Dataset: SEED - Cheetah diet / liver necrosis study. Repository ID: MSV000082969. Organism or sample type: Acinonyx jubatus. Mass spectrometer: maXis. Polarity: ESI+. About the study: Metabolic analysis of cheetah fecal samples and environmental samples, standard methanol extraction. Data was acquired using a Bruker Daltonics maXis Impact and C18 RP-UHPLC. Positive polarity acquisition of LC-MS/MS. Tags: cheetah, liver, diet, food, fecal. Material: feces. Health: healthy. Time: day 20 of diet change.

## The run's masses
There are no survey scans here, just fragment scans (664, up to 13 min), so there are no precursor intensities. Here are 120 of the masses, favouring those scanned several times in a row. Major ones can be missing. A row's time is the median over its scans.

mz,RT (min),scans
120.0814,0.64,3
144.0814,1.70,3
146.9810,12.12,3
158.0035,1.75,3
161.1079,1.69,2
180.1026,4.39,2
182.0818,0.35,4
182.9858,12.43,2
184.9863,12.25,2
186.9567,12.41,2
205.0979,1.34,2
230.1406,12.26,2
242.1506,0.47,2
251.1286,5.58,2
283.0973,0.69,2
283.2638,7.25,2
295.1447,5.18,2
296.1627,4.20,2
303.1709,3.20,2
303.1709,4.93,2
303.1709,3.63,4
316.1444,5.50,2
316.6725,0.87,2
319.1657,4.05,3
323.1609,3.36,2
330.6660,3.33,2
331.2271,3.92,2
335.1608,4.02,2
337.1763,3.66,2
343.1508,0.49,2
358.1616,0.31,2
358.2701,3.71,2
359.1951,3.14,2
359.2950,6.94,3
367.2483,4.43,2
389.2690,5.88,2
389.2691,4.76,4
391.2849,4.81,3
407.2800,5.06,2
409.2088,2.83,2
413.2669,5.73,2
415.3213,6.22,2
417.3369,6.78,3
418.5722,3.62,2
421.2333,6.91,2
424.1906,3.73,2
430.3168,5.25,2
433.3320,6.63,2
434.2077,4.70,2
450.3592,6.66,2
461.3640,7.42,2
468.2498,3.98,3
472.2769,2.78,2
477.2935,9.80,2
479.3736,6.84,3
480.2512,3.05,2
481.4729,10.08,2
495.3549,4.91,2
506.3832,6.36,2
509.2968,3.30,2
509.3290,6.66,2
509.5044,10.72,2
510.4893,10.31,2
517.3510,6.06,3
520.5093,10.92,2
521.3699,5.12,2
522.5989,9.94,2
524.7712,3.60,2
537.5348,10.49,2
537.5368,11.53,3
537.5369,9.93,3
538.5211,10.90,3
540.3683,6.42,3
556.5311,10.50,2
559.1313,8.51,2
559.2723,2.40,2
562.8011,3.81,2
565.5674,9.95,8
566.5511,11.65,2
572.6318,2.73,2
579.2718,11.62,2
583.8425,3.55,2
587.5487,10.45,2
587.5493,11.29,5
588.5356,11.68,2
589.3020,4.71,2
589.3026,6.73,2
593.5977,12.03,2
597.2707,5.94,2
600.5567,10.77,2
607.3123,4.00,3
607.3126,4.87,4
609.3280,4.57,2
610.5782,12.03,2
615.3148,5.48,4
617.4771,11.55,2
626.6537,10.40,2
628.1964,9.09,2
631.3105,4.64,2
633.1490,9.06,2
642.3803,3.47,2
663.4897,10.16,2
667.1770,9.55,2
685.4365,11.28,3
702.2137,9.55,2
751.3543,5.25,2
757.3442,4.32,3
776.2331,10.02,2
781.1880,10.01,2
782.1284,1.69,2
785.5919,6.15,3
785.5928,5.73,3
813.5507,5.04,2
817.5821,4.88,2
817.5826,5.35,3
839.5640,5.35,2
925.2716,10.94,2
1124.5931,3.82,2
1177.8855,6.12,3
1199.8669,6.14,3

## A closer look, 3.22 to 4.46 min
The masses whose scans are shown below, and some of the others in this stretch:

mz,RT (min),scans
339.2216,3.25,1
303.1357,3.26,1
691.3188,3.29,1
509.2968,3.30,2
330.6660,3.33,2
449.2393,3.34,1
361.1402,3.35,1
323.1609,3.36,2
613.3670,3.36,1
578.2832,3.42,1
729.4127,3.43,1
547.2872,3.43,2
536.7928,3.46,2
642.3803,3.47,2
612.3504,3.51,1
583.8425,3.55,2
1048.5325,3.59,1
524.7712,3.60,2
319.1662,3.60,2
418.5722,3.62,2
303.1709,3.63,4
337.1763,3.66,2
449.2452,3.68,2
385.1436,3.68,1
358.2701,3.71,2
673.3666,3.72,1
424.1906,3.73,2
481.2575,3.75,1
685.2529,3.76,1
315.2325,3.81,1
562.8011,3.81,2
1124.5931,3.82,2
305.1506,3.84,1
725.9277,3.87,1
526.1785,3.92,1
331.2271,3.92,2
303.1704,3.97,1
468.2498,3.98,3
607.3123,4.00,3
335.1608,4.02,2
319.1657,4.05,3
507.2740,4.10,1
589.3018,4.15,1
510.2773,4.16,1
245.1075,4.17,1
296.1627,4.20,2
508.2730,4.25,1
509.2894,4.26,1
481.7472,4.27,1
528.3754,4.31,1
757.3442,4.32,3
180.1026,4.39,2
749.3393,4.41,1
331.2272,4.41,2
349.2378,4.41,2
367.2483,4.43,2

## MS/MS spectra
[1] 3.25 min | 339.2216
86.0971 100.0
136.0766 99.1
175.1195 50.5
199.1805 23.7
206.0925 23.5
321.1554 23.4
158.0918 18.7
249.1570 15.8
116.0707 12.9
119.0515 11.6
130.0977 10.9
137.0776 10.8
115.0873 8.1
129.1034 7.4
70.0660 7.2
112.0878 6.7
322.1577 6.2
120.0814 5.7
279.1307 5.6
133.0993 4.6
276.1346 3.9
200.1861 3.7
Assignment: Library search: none. No formula scored well. By mass alone: 136.0766 C8H10NO+, 130.0977 C5H12N3O+, 129.1034 C6H13N2O+, 120.0814 C8H10N+, 116.0707 C5H10NO2+, 115.0873 C5H11N2O+, 86.0971 C5H12N+, 70.0660 C4H8N+.

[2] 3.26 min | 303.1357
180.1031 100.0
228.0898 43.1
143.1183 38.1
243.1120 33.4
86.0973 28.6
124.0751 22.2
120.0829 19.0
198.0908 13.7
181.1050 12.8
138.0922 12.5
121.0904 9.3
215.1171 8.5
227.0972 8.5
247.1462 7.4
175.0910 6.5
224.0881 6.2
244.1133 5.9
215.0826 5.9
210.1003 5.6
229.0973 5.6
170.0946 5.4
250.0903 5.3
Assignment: Ion formula probably C16H19N2O4+.
Annotated peaks:
86.0973: C5H12N+
124.0751: C7H10NO+
138.0922: C8H12NO+
180.1031: C10H14NO2+
198.0908: C13H12NO+
215.0826: C12H11N2O2+ loss of C4H8O2
228.0898: C13H12N2O2+•
229.0973: C13H13N2O2+ loss of C3H6O2
247.1462: C14H19N2O2+ loss of C2O2

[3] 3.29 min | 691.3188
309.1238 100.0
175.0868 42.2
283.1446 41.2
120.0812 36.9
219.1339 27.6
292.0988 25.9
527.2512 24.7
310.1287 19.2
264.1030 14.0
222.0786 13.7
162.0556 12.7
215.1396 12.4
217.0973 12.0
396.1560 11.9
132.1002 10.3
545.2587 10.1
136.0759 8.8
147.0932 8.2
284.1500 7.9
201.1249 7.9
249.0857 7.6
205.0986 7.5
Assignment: Ion formula probably C33H47N4O12+.
Annotated peaks:
120.0812: C8H10N+
136.0759: C8H10NO+
147.0932: C9H11N2+
162.0556: C9H8NO2+
175.0868: C10H11N2O+
201.1249: C9H17N2O3+
205.0986: C11H13N2O2+
215.1396: C10H19N2O3+
217.0973: C12H13N2O2+
219.1339: C9H19N2O4+
222.0786: C14H10N2O+•
264.1030: C17H14NO2+
283.1446: C17H19N2O2+
309.1238: C18H17N2O3+
396.1560: C21H22N3O5+
545.2587: C26H41O12+

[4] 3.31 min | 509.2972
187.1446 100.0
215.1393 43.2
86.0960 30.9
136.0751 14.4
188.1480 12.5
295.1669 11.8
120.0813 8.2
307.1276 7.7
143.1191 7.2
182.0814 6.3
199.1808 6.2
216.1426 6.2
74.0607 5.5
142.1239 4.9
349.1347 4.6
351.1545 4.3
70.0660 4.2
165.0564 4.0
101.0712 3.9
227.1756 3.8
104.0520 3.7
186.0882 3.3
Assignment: C25H41N4O7+; most likely C25H40N4O7 as [M+H]+. No structure assigned. Class: Polypeptides.
Annotated peaks:
70.0660: C4H8N+
74.0607: C3H8NO+
86.0960: C5H12N+
120.0813: C8H10N+
136.0751: C6H8N4+•
142.1239: C8H16NO+
143.1191: C7H15N2O+
182.0814: C9H12NO3+
187.1446: C9H19N2O2+
199.1808: C11H23N2O+
215.1393: C10H19N2O3+
295.1669: C15H23N2O4+
307.1276: C10H19N4O7+
351.1545: C17H23N2O6+
Possible structures for C25H40N4O7 [M+H]+ (probability):
CCC(C)C(NC(=O)C(N)C(C)O)C(=O)NC(CC(C)C)C(=O)NC(Cc1ccc(O)cc1)C(=O)O (in silico): 7%
CC(C)CC(NC(=O)C(CC(C)C)NC(=O)C(N)C(C)O)C(=O)NC(Cc1ccc(O)cc1)C(=O)O (in silico): 4%
other: 89%

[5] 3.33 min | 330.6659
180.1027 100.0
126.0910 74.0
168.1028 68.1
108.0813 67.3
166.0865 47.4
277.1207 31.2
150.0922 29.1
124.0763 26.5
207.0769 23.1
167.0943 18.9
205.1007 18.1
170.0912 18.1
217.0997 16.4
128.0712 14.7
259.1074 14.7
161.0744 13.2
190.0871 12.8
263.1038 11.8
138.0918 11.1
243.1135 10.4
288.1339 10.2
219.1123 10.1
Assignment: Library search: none. No formula scored well. By mass alone: 108.0813 C7H10N+.

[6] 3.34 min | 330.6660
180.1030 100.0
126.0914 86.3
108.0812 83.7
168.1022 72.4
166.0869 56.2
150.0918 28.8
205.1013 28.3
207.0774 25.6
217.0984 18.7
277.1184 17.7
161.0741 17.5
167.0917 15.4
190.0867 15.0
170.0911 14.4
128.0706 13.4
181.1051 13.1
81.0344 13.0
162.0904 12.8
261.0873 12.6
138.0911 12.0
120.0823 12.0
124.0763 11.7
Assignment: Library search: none. No formula scored well. By mass alone: 108.0812 C7H10N+, 81.0344 C5H5O+.

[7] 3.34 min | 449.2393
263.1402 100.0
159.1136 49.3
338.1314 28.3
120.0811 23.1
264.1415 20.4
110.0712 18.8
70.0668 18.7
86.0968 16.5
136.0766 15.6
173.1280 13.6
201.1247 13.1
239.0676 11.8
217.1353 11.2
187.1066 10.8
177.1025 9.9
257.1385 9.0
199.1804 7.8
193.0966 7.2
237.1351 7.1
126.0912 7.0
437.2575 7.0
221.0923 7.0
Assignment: C22H33N4O6+; most likely C22H32N4O6 as [M+H]+. No structure assigned.
Annotated peaks:
86.0968: C5H12N+
110.0712: C5H8N3+
120.0811: C8H10N+
126.0912: C7H12NO+
136.0766: C8H10NO+
159.1136: C7H15N2O2+
173.1280: C8H17N2O2+
177.1025: C10H13N2O+
199.1804: C11H23N2O+
201.1247: C9H17N2O3+
217.1353: C13H17N2O+
221.0923: C11H13N2O3+
239.0676: C10H11N2O5+
257.1385: C13H21O5+
263.1402: C14H19N2O3+
Possible structures for C22H32N4O6 [M+H]+ (probability):
CC(C)C(NC(=O)C(N)CO)C(=O)N1CCCC1C(=O)NC(Cc1ccccc1)C(=O)O (in silico): 22%
other: 78%

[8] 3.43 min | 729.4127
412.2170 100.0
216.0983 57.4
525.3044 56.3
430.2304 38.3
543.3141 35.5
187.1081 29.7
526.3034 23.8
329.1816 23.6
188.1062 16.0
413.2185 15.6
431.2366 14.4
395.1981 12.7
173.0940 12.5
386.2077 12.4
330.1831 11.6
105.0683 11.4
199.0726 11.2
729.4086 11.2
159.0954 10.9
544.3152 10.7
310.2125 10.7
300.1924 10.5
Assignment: Ion formula probably C32H57N8O11+.
Annotated peaks:
187.1081: C8H15N2O3+
216.0983: C8H14N3O4+
310.2125: C16H28N3O3+
729.4086: C32H57N8O11+ precursor

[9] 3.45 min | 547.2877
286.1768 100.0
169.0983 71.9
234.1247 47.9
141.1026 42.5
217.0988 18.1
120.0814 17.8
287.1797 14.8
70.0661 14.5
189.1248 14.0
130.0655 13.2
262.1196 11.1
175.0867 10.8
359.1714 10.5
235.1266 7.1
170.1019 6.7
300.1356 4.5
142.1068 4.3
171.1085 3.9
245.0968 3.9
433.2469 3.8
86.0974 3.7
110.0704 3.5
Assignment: C26H39N6O7+; most likely C26H38N6O7 as [M+H]+. No structure assigned.
Annotated peaks:
70.0661: C4H8N+
120.0814: C8H10N+
130.0655: C9H8N+
141.1026: C7H13N2O+
169.0983: C8H13N2O2+
175.0867: C10H11N2O+
189.1248: C8H17N2O3+
217.0988: C12H13N2O2+
234.1247: C12H16N3O2+
262.1196: C13H16N3O3+
286.1768: C13H24N3O4+
300.1356: C16H18N3O3+
359.1714: C18H23N4O4+
Possible structures for C26H38N6O7 [M+H]+ (probability):
CC(NC(=O)C1CCCN1C(=O)C(Cc1ccccc1)NC(=O)C(N)CC(N)=O)C(=O)NC(C(=O)O)C(C)C (in silico): 23%
other: 77%

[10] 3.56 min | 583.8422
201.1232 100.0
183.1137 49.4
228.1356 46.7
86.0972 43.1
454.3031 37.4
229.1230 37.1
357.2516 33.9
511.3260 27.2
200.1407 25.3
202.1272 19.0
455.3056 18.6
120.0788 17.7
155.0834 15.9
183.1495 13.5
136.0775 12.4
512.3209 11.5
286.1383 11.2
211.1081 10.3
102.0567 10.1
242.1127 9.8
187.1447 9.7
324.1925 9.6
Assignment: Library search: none. No formula scored well. By mass alone: 86.0972 C5H12N+.

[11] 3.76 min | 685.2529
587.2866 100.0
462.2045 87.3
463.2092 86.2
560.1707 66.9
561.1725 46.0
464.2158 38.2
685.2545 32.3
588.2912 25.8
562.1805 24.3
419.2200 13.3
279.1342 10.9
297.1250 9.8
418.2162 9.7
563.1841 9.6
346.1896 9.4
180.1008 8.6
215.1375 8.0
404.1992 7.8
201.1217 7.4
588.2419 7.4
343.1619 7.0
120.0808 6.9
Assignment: C33H41N4O10S+; most likely C33H40N4O10S as [M+H]+. No structure assigned.
Annotated peaks:
120.0808: C8H10N+
279.1342: C14H19N2O4+
464.2158: C30H30N3S+
560.1707: C26H30N3O9S+
561.1725: C30H29N2O7S+
587.2866: C33H39N4O6+ loss of H2O4S
685.2545: C33H41N4O10S+ precursor

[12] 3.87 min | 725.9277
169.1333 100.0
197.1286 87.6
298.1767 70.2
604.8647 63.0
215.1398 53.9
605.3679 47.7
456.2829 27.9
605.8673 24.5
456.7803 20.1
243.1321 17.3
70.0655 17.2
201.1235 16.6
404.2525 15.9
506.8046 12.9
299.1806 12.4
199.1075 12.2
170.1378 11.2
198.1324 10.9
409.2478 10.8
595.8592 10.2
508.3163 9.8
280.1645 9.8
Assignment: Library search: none. No formula scored well. By mass alone: 70.0655 C4H8N+.

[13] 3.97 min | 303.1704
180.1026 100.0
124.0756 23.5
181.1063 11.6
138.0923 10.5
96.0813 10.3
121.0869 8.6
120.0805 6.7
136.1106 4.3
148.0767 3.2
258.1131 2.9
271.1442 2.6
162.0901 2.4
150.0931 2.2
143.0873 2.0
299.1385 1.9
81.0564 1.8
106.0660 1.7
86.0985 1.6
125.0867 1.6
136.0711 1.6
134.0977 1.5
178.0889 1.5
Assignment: Ion formula probably C17H23N2O3+.
Annotated peaks:
96.0813: C6H10N+
120.0805: C8H10N+
121.0869: C5H13O3+
124.0756: C7H10NO+
138.0923: C8H12NO+
180.1026: C10H14NO2+

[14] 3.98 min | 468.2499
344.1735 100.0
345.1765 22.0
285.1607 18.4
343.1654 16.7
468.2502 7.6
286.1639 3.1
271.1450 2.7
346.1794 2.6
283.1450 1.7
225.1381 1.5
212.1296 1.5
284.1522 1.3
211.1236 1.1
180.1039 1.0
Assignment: Ion formula C26H34N3O5+; adduct and structure open. Possibly formed in the source.
Annotated peaks:
285.1607: C17H21N2O2+
343.1654: C19H23N2O4+
344.1735: C19H24N2O4+•
468.2502: C26H34N3O5+ precursor

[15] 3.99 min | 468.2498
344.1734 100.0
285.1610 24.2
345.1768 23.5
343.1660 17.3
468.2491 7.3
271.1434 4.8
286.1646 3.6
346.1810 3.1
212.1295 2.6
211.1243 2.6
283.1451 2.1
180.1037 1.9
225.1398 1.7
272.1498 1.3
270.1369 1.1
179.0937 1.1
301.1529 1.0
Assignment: Ion formula C26H34N3O5+; adduct and structure open. Possibly formed in the source.
Annotated peaks:
271.1434: C16H19N2O2+
285.1610: C17H21N2O2+
343.1660: C19H23N2O4+
344.1734: C19H24N2O4+•
468.2491: C26H34N3O5+ precursor

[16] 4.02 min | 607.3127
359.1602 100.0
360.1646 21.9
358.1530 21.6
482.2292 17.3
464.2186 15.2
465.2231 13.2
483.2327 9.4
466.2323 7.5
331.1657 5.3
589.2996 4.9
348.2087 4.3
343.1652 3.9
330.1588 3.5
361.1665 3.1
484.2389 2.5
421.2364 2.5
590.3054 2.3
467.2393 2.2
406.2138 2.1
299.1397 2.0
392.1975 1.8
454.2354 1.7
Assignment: C33H43N4O7+; most likely C33H42N4O7 as [M+H]+. No structure assigned.
Annotated peaks:
331.1657: C18H23N2O4+
348.2087: C22H26N3O+
358.1530: C19H22N2O5+•
359.1602: C19H23N2O5+
464.2186: C26H30N3O5+
466.2323: C26H32N3O5+
482.2292: C26H32N3O6+

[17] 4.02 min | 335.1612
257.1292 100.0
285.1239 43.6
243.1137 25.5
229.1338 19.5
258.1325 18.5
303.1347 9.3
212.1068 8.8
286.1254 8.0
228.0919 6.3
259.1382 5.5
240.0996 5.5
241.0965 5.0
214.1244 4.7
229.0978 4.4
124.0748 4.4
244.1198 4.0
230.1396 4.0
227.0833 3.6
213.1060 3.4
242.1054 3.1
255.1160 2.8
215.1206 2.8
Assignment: C17H23N2O5+; most likely C17H22N2O5 as [M+H]+. No structure assigned.
Annotated peaks:
212.1068: C14H14NO+
214.1244: C14H16NO+
229.0978: C13H13N2O2+
229.1338: C14H17N2O+
241.0965: C14H13N2O2+
243.1137: C14H15N2O2+ loss of C3H8O3
257.1292: C15H17N2O2+ loss of C2H6O3
285.1239: C16H17N2O3+
303.1347: C16H19N2O4+ loss of CH4O

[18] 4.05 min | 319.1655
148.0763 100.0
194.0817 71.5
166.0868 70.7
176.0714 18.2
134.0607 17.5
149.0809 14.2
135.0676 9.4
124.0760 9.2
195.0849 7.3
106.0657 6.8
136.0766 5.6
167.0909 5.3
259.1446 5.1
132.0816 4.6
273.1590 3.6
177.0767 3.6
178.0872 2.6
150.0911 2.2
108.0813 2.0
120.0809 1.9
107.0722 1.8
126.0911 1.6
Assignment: C17H23N2O4+; most likely C17H22N2O4 as [M+H]+. No structure assigned.
Annotated peaks:
106.0657: C7H8N+
124.0760: C7H10NO+
132.0816: C9H10N+
134.0607: C8H8NO+
136.0766: C8H10NO+
148.0763: C9H10NO+
166.0868: C9H12NO2+
176.0714: C10H10NO2+
194.0817: C10H12NO3+
259.1446: C15H19N2O2+ loss of C2H4O2

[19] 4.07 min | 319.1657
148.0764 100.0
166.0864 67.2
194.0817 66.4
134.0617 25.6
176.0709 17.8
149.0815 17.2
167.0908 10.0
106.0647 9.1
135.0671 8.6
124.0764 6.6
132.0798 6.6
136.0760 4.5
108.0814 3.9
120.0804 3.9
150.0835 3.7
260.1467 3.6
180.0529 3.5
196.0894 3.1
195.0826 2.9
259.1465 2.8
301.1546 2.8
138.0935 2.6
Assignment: C17H23N2O4+; most likely C17H22N2O4 as [M+H]+. No structure assigned.
Annotated peaks:
106.0647: C7H8N+
124.0764: C7H10NO+
136.0760: C8H10NO+
148.0764: C9H10NO+
166.0864: C9H12NO2+
176.0709: C10H10NO2+
194.0817: C10H12NO3+

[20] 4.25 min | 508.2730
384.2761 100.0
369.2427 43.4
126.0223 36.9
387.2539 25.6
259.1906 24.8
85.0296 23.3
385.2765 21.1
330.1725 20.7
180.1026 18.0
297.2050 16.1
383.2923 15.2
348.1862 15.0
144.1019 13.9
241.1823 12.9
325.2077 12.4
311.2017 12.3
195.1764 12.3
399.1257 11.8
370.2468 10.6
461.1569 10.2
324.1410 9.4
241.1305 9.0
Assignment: Ion formula probably C27H42NO6S+.
Annotated peaks:
85.0296: C4H5O2+
126.0223: C2H8NO3S+
144.1019: C7H14NO2+
180.1026: C10H14NO2+
241.1823: C17H23N+•
259.1906: C14H27O4+
311.2017: C21H27O2+
325.2077: C18H31NO2S+•
348.1862: C16H30NO5S+
369.2427: C24H33O3+
384.2761: C21H38NO5+
387.2539: C24H35O4+

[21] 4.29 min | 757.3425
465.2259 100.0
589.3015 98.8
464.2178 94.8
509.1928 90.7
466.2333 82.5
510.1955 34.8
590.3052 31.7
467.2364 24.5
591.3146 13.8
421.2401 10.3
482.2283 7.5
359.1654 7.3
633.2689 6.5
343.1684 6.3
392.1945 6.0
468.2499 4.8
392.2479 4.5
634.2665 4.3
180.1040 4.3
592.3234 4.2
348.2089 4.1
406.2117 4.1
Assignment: Formula C34H53N4O13P ([M+H]+), rings plus double bonds: 11. No structure assigned.
Annotated peaks:
464.2178: C19H35N3O8P+

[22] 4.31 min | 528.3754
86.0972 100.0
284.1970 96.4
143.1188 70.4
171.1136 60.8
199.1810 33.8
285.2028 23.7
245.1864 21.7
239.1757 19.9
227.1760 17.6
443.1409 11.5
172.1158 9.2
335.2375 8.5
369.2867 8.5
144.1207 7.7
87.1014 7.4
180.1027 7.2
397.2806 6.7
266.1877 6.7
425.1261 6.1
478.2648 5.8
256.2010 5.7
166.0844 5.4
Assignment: C26H50N5O6+; most likely C26H49N5O6 as [M+H]+. No structure assigned.
Annotated peaks:
86.0972: C5H12N+
143.1188: C7H15N2O+
171.1136: C8H15N2O2+
180.1027: C10H14NO2+
199.1810: C11H23N2O+
227.1760: C12H23N2O2+
239.1757: C13H23N2O2+
245.1864: C12H25N2O3+
266.1877: C14H24N3O2+
284.1970: C14H26N3O3+
369.2867: C19H37N4O3+
397.2806: C20H37N4O4+

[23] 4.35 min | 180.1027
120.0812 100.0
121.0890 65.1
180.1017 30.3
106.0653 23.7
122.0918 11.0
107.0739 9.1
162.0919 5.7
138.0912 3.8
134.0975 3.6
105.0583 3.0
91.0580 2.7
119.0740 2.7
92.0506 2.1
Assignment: C10H14NO2+; most likely C10H13NO2 as [M+H]+. No structure assigned.
Annotated peaks:
106.0653: C7H8N+ loss of C3H6O2
120.0812: C8H10N+ loss of C2H4O2
121.0890: C8H11N+•
162.0919: C10H12NO+ loss of H2O
180.1017: C10H14NO2+ precursor

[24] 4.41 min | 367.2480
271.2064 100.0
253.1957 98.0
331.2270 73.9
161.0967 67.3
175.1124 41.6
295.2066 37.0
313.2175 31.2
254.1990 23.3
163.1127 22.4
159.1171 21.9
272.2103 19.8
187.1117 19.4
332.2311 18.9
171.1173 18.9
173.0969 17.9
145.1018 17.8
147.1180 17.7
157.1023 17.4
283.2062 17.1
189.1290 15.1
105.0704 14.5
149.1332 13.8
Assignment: [M+H]+ of C21H34O5; best candidate, uncertain: Cortolone, CC12CCC(O)CC1CCC1C2C(=O)CC2(C)C1CCC2(O)C(O)CO.
Annotated peaks:
105.0704: C8H9+
145.1018: C11H13+
147.1180: C11H15+
149.1332: C11H17+
157.1023: C12H13+
159.1171: C12H15+
161.0967: C11H13O+
163.1127: C11H15O+
171.1173: C13H15+
173.0969: C12H13O+
175.1124: C12H15O+
187.1117: C13H15O+
189.1290: C13H17O+
253.1957: C19H25+
271.2064: C19H27O+
283.2062: C20H27O+
295.2066: C21H27O+
313.2175: C21H29O2+ loss of 3 H2O
331.2270: C21H31O3+ loss of 2 H2O
Possible structures for C21H34O5 [M+H]+ (probability):
Cortolone, CC12CCC(O)CC1CCC1C2C(=O)CC2(C)C1CCC2(O)C(O)CO: 56%
other: 44%

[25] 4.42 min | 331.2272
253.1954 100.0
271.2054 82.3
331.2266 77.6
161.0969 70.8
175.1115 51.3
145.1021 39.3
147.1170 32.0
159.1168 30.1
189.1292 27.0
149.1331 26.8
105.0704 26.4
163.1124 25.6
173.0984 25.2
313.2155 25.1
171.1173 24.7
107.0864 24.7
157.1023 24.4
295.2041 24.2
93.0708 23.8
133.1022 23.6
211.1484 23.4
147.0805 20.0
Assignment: Elutes with scan 24, and the two masses fit one molecule, C21H34O5, as [M+H]+ there and [M+H-2H2O]+ here. The ion is then C21H31O3+.
Annotated peaks:
93.0708: C7H9+
105.0704: C8H9+
107.0864: C8H11+
133.1022: C10H13+
145.1021: C11H13+
147.0805: C10H11O+
147.1170: C11H15+
149.1331: C11H17+
157.1023: C12H13+
159.1168: C12H15+
161.0969: C11H13O+
163.1124: C11H15O+
171.1173: C13H15+
175.1115: C12H15O+
189.1292: C13H17O+
211.1484: C16H19+
253.1954: C19H25+ loss of C2H6O3
271.2054: C19H27O+ loss of C2H4O2
313.2155: C21H29O2+ loss of H2O
331.2266: C21H31O3+ precursor

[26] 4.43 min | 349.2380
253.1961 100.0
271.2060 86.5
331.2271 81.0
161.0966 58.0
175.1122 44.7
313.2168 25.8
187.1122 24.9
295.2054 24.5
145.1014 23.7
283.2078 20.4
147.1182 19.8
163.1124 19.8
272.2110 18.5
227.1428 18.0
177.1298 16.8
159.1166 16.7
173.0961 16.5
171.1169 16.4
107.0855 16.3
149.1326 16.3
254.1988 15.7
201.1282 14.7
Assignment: Appears at about the same time as scan 24, and together they fit one molecule, C21H34O5, as [M+H]+ there and [M+H-H2O]+ here. The ion is then C21H33O4+.
Annotated peaks:
107.0855: C8H11+
145.1014: C11H13+
147.1182: C11H15+
149.1326: C11H17+
159.1166: C12H15+
161.0966: C11H13O+
163.1124: C11H15O+
171.1169: C13H15+
173.0961: C12H13O+
175.1122: C12H15O+
187.1122: C13H15O+
201.1282: C14H17O+
253.1961: C19H25+
271.2060: C19H27O+ loss of C2H6O3
283.2078: C20H27O+
295.2054: C21H27O+ loss of 3 H2O
313.2168: C21H29O2+ loss of 2 H2O
331.2271: C21H31O3+ loss of H2O

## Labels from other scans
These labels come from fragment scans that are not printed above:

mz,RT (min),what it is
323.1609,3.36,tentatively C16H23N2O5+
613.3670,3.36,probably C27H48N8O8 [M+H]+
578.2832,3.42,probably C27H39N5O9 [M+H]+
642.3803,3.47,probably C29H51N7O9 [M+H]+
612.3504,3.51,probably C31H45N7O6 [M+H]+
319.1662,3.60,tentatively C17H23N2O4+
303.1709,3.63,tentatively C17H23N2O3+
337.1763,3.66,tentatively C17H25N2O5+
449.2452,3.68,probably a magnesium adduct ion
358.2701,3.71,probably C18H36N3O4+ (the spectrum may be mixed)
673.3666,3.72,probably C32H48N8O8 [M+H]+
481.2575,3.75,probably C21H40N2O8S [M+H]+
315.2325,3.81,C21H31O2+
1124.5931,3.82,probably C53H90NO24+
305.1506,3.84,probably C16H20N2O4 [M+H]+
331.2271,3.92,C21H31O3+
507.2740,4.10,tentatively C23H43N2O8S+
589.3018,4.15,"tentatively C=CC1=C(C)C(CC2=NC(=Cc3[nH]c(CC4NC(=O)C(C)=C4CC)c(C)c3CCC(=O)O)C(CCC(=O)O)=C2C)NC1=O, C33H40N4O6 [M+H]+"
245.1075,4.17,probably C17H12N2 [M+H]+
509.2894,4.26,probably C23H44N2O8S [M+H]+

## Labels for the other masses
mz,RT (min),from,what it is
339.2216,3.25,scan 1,unassigned
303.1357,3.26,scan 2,tentatively C16H19N2O4+
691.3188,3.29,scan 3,tentatively C33H47N4O12+
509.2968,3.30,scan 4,probably C25H40N4O7 [M+H]+
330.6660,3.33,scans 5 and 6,unassigned
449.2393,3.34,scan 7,probably C22H32N4O6 [M+H]+
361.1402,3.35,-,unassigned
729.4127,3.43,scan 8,tentatively C32H57N8O11+
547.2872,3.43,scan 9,probably C26H38N6O7 [M+H]+
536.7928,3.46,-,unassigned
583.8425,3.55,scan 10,unassigned
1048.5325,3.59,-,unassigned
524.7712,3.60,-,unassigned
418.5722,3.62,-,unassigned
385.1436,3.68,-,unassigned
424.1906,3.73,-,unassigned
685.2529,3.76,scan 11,probably C33H40N4O10S [M+H]+
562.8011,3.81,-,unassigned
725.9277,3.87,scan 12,unassigned
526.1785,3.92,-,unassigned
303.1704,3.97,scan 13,tentatively C17H23N2O3+
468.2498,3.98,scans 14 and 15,probably C26H34N3O5+
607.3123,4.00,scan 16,probably C33H42N4O7 [M+H]+
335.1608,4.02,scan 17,probably C17H22N2O5 [M+H]+
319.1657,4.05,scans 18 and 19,probably C17H22N2O4 [M+H]+
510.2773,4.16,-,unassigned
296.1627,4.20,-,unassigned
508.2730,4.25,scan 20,tentatively C27H42NO6S+
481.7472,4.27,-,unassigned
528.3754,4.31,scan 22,probably C26H49N5O6 [M+H]+
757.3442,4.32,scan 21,probably C34H53N4O13P [M+H]+
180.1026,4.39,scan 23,probably C10H13NO2 [M+H]+
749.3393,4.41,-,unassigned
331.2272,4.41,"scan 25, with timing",probably [M+H-2H2O]+ of the molecule that gives 367.2483 (tentatively Cortolone)
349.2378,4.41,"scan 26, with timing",probably [M+H-H2O]+ of the molecule that gives 367.2483 (tentatively Cortolone)
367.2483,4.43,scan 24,"tentatively Cortolone, C21H34O5 [M+H]+"

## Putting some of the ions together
- At 4.43 min, 3 masses probably come from one molecule, tentatively Cortolone (C21H34O5): 367.2483 [M+H]+, 349.2378 [M+H-H2O]+ and 331.2272 [M+H-2H2O]+.